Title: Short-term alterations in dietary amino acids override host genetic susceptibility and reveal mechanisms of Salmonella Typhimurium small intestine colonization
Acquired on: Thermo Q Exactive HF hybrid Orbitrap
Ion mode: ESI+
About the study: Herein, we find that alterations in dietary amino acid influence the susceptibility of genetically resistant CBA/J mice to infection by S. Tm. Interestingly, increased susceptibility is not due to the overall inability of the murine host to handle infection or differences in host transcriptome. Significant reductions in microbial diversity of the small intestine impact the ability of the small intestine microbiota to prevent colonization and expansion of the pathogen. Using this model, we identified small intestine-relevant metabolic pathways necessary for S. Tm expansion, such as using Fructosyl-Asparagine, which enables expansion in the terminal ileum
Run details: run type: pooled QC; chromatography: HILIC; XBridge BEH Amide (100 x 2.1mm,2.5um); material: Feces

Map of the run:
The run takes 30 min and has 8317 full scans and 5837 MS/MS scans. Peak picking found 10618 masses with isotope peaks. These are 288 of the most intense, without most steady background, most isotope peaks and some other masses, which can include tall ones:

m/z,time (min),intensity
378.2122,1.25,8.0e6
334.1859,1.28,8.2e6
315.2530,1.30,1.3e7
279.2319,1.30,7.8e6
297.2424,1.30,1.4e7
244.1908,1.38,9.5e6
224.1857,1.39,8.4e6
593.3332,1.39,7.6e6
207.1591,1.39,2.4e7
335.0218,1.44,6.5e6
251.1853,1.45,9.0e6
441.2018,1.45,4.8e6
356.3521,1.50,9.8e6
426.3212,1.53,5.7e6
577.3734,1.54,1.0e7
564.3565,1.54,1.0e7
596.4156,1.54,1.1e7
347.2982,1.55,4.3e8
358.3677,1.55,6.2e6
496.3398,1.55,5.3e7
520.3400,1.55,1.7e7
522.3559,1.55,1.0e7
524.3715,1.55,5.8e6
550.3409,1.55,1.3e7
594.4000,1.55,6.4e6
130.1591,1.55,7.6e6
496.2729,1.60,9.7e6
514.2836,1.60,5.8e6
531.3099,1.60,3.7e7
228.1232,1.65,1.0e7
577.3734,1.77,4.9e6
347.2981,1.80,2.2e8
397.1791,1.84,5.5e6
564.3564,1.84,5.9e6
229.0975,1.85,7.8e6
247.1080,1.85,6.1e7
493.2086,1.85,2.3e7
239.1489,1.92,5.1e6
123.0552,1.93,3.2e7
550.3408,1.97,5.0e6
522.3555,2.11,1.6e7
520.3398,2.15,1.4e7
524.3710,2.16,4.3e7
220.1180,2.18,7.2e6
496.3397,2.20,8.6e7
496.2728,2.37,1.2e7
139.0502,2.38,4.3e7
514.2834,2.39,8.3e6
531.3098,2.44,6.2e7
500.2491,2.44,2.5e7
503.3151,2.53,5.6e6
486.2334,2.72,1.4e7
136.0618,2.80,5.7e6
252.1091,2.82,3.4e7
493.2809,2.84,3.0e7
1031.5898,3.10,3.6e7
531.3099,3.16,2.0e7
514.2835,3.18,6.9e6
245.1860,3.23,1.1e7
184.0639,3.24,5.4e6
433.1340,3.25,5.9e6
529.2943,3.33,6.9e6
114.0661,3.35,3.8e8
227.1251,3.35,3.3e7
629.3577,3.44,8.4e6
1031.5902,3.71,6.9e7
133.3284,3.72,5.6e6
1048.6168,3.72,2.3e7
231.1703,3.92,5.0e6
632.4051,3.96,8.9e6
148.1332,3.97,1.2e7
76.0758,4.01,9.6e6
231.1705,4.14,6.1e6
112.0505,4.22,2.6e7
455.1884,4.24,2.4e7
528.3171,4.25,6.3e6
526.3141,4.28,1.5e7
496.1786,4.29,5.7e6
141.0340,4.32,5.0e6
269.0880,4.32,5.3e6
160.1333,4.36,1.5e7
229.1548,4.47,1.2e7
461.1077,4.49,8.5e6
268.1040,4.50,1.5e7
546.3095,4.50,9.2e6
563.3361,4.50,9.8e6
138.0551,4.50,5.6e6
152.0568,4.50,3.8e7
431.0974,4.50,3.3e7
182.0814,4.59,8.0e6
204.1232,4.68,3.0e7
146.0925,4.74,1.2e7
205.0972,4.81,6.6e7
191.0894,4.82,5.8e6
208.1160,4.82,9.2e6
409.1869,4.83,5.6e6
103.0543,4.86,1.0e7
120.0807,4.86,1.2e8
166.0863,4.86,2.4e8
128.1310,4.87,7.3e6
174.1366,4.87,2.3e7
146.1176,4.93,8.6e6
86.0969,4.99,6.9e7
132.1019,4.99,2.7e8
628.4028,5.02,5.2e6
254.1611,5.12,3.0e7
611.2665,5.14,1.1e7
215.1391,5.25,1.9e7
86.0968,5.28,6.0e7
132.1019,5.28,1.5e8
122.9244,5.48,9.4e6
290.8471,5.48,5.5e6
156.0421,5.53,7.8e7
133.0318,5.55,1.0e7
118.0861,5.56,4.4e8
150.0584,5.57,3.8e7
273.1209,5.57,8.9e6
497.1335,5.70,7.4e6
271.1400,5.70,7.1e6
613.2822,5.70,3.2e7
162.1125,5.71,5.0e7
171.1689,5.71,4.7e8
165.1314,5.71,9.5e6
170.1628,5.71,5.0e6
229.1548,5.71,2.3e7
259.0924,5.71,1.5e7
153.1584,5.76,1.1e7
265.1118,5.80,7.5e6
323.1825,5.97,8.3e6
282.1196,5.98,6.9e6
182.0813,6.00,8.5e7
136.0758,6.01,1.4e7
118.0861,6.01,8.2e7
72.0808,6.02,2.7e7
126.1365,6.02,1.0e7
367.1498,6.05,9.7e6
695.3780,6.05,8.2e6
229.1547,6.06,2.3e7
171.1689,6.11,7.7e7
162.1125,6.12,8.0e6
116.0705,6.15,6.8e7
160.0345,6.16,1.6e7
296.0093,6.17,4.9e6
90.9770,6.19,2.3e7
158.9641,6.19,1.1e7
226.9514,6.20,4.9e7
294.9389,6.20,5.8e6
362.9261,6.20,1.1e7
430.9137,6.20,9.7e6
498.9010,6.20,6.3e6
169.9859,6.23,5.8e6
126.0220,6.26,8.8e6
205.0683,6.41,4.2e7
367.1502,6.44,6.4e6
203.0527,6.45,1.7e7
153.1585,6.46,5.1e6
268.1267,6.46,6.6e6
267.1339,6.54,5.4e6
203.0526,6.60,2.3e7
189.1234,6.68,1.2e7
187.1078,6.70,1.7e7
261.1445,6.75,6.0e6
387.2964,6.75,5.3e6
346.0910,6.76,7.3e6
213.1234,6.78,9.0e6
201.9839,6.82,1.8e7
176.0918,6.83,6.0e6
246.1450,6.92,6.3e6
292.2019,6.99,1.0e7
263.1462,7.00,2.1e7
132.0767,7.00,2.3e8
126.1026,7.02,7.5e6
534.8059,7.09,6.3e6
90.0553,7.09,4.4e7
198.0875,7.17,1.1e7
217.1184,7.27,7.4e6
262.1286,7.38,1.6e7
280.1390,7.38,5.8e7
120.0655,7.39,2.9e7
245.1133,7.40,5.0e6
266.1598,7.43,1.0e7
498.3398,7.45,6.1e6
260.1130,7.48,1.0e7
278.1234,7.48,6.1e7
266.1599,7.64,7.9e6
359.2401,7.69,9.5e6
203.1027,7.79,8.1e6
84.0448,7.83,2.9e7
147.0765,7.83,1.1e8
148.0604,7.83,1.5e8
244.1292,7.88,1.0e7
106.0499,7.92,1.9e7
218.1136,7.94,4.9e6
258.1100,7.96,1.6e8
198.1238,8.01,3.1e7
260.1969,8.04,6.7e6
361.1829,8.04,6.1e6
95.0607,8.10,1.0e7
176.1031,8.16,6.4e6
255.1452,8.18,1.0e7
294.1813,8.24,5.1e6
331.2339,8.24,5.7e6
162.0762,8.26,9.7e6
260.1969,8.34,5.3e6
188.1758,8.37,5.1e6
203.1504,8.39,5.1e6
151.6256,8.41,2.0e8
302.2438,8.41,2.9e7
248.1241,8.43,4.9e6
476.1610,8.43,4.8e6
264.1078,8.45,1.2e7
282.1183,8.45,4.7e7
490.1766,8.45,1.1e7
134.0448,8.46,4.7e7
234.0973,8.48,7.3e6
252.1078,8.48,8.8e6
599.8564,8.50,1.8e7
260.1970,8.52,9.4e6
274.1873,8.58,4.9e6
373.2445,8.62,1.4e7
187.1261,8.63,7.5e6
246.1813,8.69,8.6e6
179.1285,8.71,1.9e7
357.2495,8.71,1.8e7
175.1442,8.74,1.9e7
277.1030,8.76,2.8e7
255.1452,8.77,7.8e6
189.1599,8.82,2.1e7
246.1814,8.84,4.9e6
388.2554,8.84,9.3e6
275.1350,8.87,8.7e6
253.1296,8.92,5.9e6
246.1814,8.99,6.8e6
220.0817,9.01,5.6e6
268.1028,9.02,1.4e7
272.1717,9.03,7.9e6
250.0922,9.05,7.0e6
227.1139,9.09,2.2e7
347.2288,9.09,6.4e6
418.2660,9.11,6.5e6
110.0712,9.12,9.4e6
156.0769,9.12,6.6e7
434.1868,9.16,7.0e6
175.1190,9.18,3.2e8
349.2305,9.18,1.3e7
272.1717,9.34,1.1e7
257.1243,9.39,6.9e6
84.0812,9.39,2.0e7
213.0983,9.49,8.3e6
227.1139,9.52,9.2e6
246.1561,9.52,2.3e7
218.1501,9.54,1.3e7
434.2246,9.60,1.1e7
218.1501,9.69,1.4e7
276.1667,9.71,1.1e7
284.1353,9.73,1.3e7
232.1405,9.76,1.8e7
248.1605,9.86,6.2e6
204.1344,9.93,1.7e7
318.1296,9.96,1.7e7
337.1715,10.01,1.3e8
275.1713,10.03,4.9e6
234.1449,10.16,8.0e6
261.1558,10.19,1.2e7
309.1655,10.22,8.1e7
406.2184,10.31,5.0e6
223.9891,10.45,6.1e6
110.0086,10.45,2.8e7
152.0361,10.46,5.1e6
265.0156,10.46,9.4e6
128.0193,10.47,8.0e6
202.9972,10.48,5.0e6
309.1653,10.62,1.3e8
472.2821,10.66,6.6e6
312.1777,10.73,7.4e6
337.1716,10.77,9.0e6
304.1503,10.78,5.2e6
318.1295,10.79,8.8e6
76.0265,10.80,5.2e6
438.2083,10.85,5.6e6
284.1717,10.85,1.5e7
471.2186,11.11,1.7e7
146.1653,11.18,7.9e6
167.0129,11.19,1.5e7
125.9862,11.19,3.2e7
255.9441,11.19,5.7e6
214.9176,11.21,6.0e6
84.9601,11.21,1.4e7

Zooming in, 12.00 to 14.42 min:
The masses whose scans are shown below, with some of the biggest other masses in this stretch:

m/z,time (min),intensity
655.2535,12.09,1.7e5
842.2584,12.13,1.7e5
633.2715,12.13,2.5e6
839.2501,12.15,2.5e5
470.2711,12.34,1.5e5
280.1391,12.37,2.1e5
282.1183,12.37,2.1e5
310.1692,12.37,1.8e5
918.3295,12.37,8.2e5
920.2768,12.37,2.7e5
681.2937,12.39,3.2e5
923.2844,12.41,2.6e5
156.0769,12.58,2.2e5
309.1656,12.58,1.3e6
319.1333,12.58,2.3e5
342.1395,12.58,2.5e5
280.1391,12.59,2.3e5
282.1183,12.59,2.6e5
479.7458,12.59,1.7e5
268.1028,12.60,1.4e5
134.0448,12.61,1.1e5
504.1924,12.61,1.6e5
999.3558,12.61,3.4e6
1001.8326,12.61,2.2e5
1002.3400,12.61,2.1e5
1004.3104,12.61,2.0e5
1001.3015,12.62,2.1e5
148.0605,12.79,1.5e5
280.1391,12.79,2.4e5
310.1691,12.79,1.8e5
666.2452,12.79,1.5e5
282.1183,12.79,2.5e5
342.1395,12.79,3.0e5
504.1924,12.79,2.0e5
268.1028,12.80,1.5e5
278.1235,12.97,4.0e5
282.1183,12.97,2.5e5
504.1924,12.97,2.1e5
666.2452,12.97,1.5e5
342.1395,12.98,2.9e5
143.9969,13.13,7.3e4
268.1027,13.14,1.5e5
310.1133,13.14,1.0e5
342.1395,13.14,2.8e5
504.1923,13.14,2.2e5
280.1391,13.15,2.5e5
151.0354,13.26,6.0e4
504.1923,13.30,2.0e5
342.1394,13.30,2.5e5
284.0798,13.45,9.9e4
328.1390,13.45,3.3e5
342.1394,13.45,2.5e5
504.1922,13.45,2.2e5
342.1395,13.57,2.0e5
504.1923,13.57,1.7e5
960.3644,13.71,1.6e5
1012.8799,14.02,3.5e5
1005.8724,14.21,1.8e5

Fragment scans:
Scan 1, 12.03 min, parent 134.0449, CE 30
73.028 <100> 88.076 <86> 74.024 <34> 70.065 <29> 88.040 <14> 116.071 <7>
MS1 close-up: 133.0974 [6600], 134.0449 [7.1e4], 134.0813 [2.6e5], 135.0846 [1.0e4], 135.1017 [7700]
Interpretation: Precursor loses C2H4O2 to 74.024. Tentatively Aspartic acid, NC(CC(=O)O)C(=O)O (C4H7NO4, [M+H]+). (p = 0.63) Likely class: Carboxylic acids and derivatives. The spectrum may be mixed.
Candidates for C4H7NO4 [M+H]+, with the chance of each:
Aspartic acid, NC(CC(=O)O)C(=O)O (63%)
something else (37%)

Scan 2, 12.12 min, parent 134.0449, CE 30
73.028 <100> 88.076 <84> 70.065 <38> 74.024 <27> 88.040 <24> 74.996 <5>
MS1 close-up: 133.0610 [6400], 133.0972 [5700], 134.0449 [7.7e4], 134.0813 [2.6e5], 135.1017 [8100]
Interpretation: Tentatively Aspartic acid, NC(CC(=O)O)C(=O)O (C4H7NO4, [M+H]+). (p = 0.63) The spectrum may be mixed.
Candidates for C4H7NO4 [M+H]+, with the chance of each:
Aspartic acid, NC(CC(=O)O)C(=O)O (63%)
something else (37%)

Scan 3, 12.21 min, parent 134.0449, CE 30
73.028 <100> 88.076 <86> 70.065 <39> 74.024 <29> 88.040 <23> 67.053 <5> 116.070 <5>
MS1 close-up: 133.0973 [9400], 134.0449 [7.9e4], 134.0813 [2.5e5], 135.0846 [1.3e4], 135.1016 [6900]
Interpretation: Tentatively Aspartic acid, NC(CC(=O)O)C(=O)O (C4H7NO4, [M+H]+). (p = 0.63) Likely class: Carboxylic acids and derivatives. The spectrum may be mixed.
Candidates for C4H7NO4 [M+H]+, with the chance of each:
Aspartic acid, NC(CC(=O)O)C(=O)O (63%)
something else (37%)

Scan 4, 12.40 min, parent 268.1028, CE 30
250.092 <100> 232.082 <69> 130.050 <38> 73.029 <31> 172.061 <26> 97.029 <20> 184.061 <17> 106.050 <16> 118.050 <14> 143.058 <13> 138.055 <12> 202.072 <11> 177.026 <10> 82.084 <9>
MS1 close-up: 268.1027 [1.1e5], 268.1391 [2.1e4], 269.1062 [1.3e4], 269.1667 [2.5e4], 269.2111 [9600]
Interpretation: Ion C9H18NO8+, likely [M+H]+ of C9H17NO8; structure open. (p = 0.96)

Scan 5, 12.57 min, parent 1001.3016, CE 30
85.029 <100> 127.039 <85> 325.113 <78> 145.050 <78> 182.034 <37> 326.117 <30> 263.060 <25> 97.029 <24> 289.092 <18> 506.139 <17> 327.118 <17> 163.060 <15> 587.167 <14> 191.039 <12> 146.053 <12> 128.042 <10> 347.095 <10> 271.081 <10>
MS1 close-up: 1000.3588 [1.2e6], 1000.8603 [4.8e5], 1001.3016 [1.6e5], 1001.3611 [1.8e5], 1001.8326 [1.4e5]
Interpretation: Small ions: 163.060 C6H11O5+, 145.050 C6H9O4+, 127.039 C6H7O3+, 97.029 C5H5O2+, 85.029 C4H5O2+. Commonly read as 163.060 (hexose oxonium), though other structures fit. No confident formula. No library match. The spectrum may be mixed.

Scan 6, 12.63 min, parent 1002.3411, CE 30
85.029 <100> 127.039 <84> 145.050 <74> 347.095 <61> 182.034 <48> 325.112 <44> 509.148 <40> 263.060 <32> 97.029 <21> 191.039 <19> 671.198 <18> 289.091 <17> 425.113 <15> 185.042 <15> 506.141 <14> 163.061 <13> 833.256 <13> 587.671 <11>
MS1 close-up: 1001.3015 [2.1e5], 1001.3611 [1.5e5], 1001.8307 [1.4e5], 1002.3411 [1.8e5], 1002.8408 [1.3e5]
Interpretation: Small ions: 163.061 C6H11O5+, 145.050 C6H9O4+, 127.039 C6H7O3+, 97.029 C5H5O2+, 85.029 C4H5O2+. No confident formula. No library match. The spectrum may be mixed.

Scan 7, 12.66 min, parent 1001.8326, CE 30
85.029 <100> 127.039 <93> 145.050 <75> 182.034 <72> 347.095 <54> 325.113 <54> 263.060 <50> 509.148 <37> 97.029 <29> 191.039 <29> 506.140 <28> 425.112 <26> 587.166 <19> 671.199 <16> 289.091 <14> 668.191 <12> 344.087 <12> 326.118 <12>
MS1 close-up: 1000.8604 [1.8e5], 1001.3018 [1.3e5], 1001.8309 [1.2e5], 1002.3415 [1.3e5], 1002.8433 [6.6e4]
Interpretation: Small ions: 145.050 C6H9O4+, 127.039 C6H7O3+, 97.029 C5H5O2+, 85.029 C4H5O2+. No confident formula. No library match. The spectrum may be mixed.

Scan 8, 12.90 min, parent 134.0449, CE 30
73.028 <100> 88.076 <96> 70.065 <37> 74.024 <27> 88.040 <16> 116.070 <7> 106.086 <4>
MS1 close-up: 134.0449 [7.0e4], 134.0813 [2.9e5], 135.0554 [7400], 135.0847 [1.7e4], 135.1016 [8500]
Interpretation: Tentatively Aspartic acid, NC(CC(=O)O)C(=O)O (C4H7NO4, [M+H]+). (p = 0.63) The spectrum may be mixed.
Candidates for C4H7NO4 [M+H]+, with the chance of each:
Aspartic acid, NC(CC(=O)O)C(=O)O (63%)
something else (37%)

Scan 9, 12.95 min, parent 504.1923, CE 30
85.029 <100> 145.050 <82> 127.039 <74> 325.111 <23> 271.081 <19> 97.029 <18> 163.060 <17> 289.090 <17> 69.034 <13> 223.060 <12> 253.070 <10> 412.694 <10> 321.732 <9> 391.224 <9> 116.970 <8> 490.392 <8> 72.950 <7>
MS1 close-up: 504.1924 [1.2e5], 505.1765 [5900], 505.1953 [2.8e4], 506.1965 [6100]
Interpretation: Ion C18H34NO15+, likely [M+NH4]+ of C18H30O15; structure open. (p = 0.97)

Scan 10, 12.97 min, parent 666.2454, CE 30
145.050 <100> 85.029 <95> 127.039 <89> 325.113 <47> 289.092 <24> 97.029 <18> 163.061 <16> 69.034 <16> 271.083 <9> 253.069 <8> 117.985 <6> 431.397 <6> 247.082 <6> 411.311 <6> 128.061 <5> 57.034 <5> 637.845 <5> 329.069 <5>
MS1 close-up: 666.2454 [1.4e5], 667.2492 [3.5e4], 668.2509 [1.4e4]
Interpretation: Ion C24H44NO20+, likely [M+NH4]+ of C24H40O20; structure open. (p = 0.99).
Candidates for C24H40O20 [M+NH4]+, with the chance of each:
Cyclotetraglucose, OCC1OC2OCC3OC(OC4C(O)C(CO)OC(OCC5OC(OC(C1O)C2O)C(O)C(O)C5O)C4O)C(O)C(O)C3O (7%)
OC1C2COC3OC(COC4OC(COC5OC(COC(O2)C(O)C1O)C(O)C(O)C5O)C(O)C(O)C4O)C(O)C(O)C3O (5%)
something else (88%)

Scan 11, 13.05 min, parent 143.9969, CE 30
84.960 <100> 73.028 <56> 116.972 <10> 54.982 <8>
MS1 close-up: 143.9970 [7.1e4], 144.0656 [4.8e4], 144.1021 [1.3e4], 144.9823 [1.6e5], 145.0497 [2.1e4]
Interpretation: Likely inorganic or metal-containing ion. (p = 0.65)

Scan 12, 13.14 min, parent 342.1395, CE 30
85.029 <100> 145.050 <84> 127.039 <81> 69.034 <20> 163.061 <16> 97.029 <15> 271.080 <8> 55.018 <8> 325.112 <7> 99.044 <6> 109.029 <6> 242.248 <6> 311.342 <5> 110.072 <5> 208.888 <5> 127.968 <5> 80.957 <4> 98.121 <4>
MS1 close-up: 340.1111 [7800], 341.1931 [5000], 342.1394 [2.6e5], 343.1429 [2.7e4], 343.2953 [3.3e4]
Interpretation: Ion C12H24NO10+, likely [M+NH4]+ of C12H20O10; structure open. (p = 0.98).
Candidates for C12H20O10 [M+NH4]+, with the chance of each:
bis-fructose 2',1:2,1'-dianhydride, OCC1OC2(COC3(CO2)OC(CO)C(O)C3O)C(O)C1O (11%)
OCC1OC(O)C(O)C(O)C1OC1OC2COC(C2O)C1O (10%)
OCC1OC2OCC3(OCC(O)C(O)C3O)OC2C(O)C1O (10%)
OCC1OC2OC3C(OC(CO)C(O)C3O)OC2C(O)C1O (10%)
OCC1OC2OCC3(OC(CO)C(O)C3O)OC2C(O)C1O (9%)
something else (50%)

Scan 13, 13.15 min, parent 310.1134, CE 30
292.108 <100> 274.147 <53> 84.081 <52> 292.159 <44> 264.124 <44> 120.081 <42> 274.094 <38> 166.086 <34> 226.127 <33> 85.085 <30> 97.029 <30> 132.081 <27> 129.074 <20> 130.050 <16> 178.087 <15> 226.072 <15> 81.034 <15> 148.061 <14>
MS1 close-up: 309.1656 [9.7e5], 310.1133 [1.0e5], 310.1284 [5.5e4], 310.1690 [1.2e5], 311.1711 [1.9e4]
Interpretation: Best ion formula, uncertain: C11H20NO9+. The spectrum may be mixed.

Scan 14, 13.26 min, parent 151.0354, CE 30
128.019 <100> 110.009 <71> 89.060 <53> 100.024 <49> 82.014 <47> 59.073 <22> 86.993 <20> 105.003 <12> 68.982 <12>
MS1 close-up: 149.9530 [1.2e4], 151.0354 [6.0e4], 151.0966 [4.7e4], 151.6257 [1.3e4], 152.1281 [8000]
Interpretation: Probably not a sample metabolite as such: magnesium adduct ion, MgC5H7N2O2+. (p = 0.60) The spectrum may be mixed.

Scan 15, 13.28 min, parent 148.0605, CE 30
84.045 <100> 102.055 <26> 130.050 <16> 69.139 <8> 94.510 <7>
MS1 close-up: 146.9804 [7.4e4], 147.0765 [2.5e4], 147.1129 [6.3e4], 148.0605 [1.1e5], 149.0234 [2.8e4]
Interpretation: Precursor loses H2O to 130.050, CH2O2 to 102.055, CH2O2 + H2O to 84.045. [M+H]+ of C5H9NO4; probably glutamic acid, NC(CCC(=O)O)C(=O)O or a near isomer. (p = 0.75).
Candidates for C5H9NO4 [M+H]+, with the chance of each:
glutamic acid, NC(CCC(=O)O)C(=O)O (37%)
something else (63%)

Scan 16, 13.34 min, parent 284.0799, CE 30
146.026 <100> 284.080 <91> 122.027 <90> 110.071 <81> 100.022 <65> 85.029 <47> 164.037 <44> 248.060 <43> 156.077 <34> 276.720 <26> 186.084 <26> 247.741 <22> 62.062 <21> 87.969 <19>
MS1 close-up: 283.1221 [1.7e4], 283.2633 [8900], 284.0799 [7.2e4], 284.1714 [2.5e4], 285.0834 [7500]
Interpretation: Precursor loses 2 H2O to 248.060, C6H10O5 to 122.027. Ion C9H18NO7S+, likely [M+H]+ of C9H17NO7S; structure open. (p = 0.83).
Candidates for C9H17NO7S [M+H]+, with the chance of each:
O=C(O)C(CS)NC1OC(CO)C(O)C(O)C1O (35%)
O=C(O)C1CSC(C(O)C(O)C(O)C(O)CO)N1 (17%)
S-glucosyl-cysteine, NC(CSC1OC(CO)C(O)C(O)C1O)C(=O)O (3%)
O=CC(NC(CS)C(=O)O)C(O)C(O)C(O)CO (3%)
something else (42%)

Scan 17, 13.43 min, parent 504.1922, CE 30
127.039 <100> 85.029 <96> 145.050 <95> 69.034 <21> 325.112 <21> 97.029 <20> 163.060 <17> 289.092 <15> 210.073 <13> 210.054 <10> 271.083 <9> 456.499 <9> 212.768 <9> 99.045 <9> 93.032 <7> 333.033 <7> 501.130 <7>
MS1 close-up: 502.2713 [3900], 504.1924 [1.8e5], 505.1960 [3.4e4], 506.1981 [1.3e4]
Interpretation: Ion C18H34NO15+, likely [M+NH4]+ of C18H30O15; structure open. (p = 0.95)

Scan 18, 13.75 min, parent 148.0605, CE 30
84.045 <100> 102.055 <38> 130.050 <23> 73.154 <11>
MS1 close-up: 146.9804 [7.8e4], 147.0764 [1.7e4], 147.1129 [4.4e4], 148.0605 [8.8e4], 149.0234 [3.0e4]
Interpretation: Precursor loses H2O to 130.050, CH2O2 to 102.055, CH2O2 + H2O to 84.045. [M+H]+ of C5H9NO4; probably glutamic acid, NC(CCC(=O)O)C(=O)O or a near isomer. (p = 0.75).
Candidates for C5H9NO4 [M+H]+, with the chance of each:
glutamic acid, NC(CCC(=O)O)C(=O)O (37%)
something else (63%)

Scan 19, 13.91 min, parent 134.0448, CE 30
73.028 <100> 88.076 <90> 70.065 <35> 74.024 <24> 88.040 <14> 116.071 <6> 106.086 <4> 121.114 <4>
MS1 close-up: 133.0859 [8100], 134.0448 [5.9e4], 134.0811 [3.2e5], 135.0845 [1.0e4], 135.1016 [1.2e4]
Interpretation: Tentatively Aspartic acid, NC(CC(=O)O)C(=O)O (C4H7NO4, [M+H]+). (p = 0.63) Likely class: Carboxylic acids and derivatives. The spectrum may be mixed.
Candidates for C4H7NO4 [M+H]+, with the chance of each:
Aspartic acid, NC(CC(=O)O)C(=O)O (63%)
something else (37%)

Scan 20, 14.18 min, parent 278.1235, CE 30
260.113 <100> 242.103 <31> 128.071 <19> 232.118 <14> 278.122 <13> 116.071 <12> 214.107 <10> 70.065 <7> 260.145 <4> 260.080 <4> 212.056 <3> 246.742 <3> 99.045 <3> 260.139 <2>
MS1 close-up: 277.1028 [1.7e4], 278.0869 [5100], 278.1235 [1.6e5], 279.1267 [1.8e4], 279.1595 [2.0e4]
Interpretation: Ion C11H20NO7+, likely [M+H]+ of C11H19NO7; structure open. (p = 0.99). Likely class: Carboxylic acids and derivatives.
Candidates for C11H19NO7 [M+H]+, with the chance of each:
N-(1-Deoxy-1-fructosyl)proline, O=C(O)C1CCCN1CC1(O)OC(CO)C(O)C1O (19%)
O=C(O)C1CCCN1CC1(O)OCC(O)C(O)C1O (16%)
O=C(OCC1OC(O)C(O)C(O)C1O)C1CCCN1 (4%)
O=CC(O)C(O)C(O)C(O)CN1CCCC1C(=O)O (in silico) (4%)
something else (57%)

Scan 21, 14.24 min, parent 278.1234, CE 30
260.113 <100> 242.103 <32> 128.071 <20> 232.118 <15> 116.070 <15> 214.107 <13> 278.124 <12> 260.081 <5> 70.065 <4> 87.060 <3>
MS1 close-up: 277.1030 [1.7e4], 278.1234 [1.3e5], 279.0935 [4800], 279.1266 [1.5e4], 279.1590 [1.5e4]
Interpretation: Ion C11H20NO7+, likely [M+H]+ of C11H19NO7; structure open. (p = 0.99).
Candidates for C11H19NO7 [M+H]+, with the chance of each:
N-(1-Deoxy-1-fructosyl)proline, O=C(O)C1CCCN1CC1(O)OC(CO)C(O)C1O (19%)
O=C(O)C1CCCN1CC1(O)OCC(O)C(O)C1O (16%)
O=C(OCC1OC(O)C(O)C(O)C1O)C1CCCN1 (4%)
O=CC(O)C(O)C(O)C(O)CN1CCCC1C(=O)O (in silico) (4%)
something else (57%)

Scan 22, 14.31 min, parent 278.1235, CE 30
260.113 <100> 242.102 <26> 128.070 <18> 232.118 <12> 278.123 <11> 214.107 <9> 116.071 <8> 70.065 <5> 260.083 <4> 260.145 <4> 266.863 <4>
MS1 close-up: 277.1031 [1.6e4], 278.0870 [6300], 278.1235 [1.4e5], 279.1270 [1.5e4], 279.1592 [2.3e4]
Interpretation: Ion C11H20NO7+, likely [M+H]+ of C11H19NO7; structure open. (p = 0.99).
Candidates for C11H19NO7 [M+H]+, with the chance of each:
N-(1-Deoxy-1-fructosyl)proline, O=C(O)C1CCCN1CC1(O)OC(CO)C(O)C1O (19%)
O=C(O)C1CCCN1CC1(O)OCC(O)C(O)C1O (16%)
O=C(OCC1OC(O)C(O)C(O)C1O)C1CCCN1 (4%)
O=CC(O)C(O)C(O)C(O)CN1CCCC1C(=O)O (in silico) (4%)
something else (57%)

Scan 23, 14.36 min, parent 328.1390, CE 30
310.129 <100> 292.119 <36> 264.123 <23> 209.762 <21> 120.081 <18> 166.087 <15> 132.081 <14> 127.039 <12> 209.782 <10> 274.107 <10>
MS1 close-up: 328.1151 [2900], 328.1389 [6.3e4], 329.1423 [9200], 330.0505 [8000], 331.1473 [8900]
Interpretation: Ion C15H22NO7+, likely [M+H]+ of C15H21NO7; structure open. (p = 0.96). Likely class: Carboxylic acids and derivatives.
Candidates for C15H21NO7 [M+H]+, with the chance of each:
NC(Cc1ccccc1)C(=O)OCC(O)C(O)C(O)C(O)C=O (11%)
O=CC(NC(Cc1ccccc1)C(=O)O)C(O)C(O)C(O)CO (6%)
NC(Cc1ccccc1)C(=O)OC(C=O)C(O)C(O)C(O)CO (4%)
something else (79%)

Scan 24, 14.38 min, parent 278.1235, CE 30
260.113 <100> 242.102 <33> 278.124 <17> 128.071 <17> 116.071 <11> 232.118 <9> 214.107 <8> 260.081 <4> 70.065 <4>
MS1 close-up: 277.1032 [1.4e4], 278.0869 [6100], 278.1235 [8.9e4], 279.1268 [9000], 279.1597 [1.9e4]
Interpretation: Ion C11H20NO7+, likely [M+H]+ of C11H19NO7; structure open. (p = 0.99).
Candidates for C11H19NO7 [M+H]+, with the chance of each:
N-(1-Deoxy-1-fructosyl)proline, O=C(O)C1CCCN1CC1(O)OC(CO)C(O)C1O (19%)
O=C(O)C1CCCN1CC1(O)OCC(O)C(O)C1O (16%)
O=C(OCC1OC(O)C(O)C(O)C1O)C1CCCN1 (4%)
O=CC(O)C(O)C(O)C(O)CN1CCCC1C(=O)O (in silico) (4%)
something else (57%)

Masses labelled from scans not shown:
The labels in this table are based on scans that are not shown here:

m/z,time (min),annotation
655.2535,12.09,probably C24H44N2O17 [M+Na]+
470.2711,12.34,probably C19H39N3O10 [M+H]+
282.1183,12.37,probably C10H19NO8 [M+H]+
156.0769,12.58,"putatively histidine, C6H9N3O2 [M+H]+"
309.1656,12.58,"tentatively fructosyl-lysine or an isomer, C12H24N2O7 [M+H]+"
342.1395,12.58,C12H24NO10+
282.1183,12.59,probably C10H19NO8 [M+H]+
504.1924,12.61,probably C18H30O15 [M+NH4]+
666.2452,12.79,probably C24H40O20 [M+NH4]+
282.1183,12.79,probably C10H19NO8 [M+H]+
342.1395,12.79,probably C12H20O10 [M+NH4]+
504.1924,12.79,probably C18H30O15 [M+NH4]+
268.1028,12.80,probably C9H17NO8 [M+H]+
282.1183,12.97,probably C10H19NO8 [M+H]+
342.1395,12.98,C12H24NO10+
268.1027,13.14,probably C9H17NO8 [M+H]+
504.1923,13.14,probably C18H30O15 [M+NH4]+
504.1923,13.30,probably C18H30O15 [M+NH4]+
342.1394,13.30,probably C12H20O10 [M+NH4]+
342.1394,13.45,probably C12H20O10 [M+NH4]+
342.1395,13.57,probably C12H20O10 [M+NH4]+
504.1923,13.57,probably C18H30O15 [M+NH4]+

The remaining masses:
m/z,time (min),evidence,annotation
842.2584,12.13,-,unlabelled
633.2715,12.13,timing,probably [M+H]+ of the molecule that gives 655.2535 (C24H44N2O17)
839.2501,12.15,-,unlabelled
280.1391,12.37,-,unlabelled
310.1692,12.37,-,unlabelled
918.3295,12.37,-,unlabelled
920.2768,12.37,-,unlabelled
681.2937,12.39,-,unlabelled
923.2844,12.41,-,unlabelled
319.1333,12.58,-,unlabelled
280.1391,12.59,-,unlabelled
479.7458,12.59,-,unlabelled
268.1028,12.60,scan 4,probably C9H17NO8 [M+H]+
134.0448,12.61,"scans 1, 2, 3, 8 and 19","tentatively Aspartic acid, C4H7NO4 [M+H]+ (the spectrum may be mixed)"
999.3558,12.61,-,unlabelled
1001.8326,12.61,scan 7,unlabelled
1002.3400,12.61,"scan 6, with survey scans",probably an isotope peak of 1001.8326
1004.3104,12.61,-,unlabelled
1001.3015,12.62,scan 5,unlabelled
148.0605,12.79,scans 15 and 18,"likely glutamic acid or an isomer, C5H9NO4 [M+H]+"
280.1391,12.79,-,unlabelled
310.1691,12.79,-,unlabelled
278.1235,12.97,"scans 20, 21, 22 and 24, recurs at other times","probably C11H19NO7 [M+H]+ (perhaps background, or a peak's tail)"
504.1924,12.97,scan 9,probably C18H30O15 [M+NH4]+
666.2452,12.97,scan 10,probably C24H40O20 [M+NH4]+
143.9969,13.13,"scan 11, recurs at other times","probably an inorganic or metal-containing ion (perhaps background, or a peak's tail)"
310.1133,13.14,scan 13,tentatively C11H20NO9+ (the spectrum may be mixed)
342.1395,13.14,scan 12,probably C12H20O10 [M+NH4]+
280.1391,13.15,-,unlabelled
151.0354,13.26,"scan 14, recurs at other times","probably a magnesium adduct ion (perhaps background, or a peak's tail)"
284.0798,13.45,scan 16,probably C9H17NO7S [M+H]+
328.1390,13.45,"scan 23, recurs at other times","probably C15H21NO7 [M+H]+ (perhaps background, or a peak's tail)"
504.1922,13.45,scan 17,probably C18H30O15 [M+NH4]+
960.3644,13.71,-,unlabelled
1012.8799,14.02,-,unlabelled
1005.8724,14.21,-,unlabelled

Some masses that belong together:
- At 12.09 min, 2 masses probably come from one molecule, C24H44N2O17: 655.2535 [M+Na]+ and 633.2715 [M+H]+.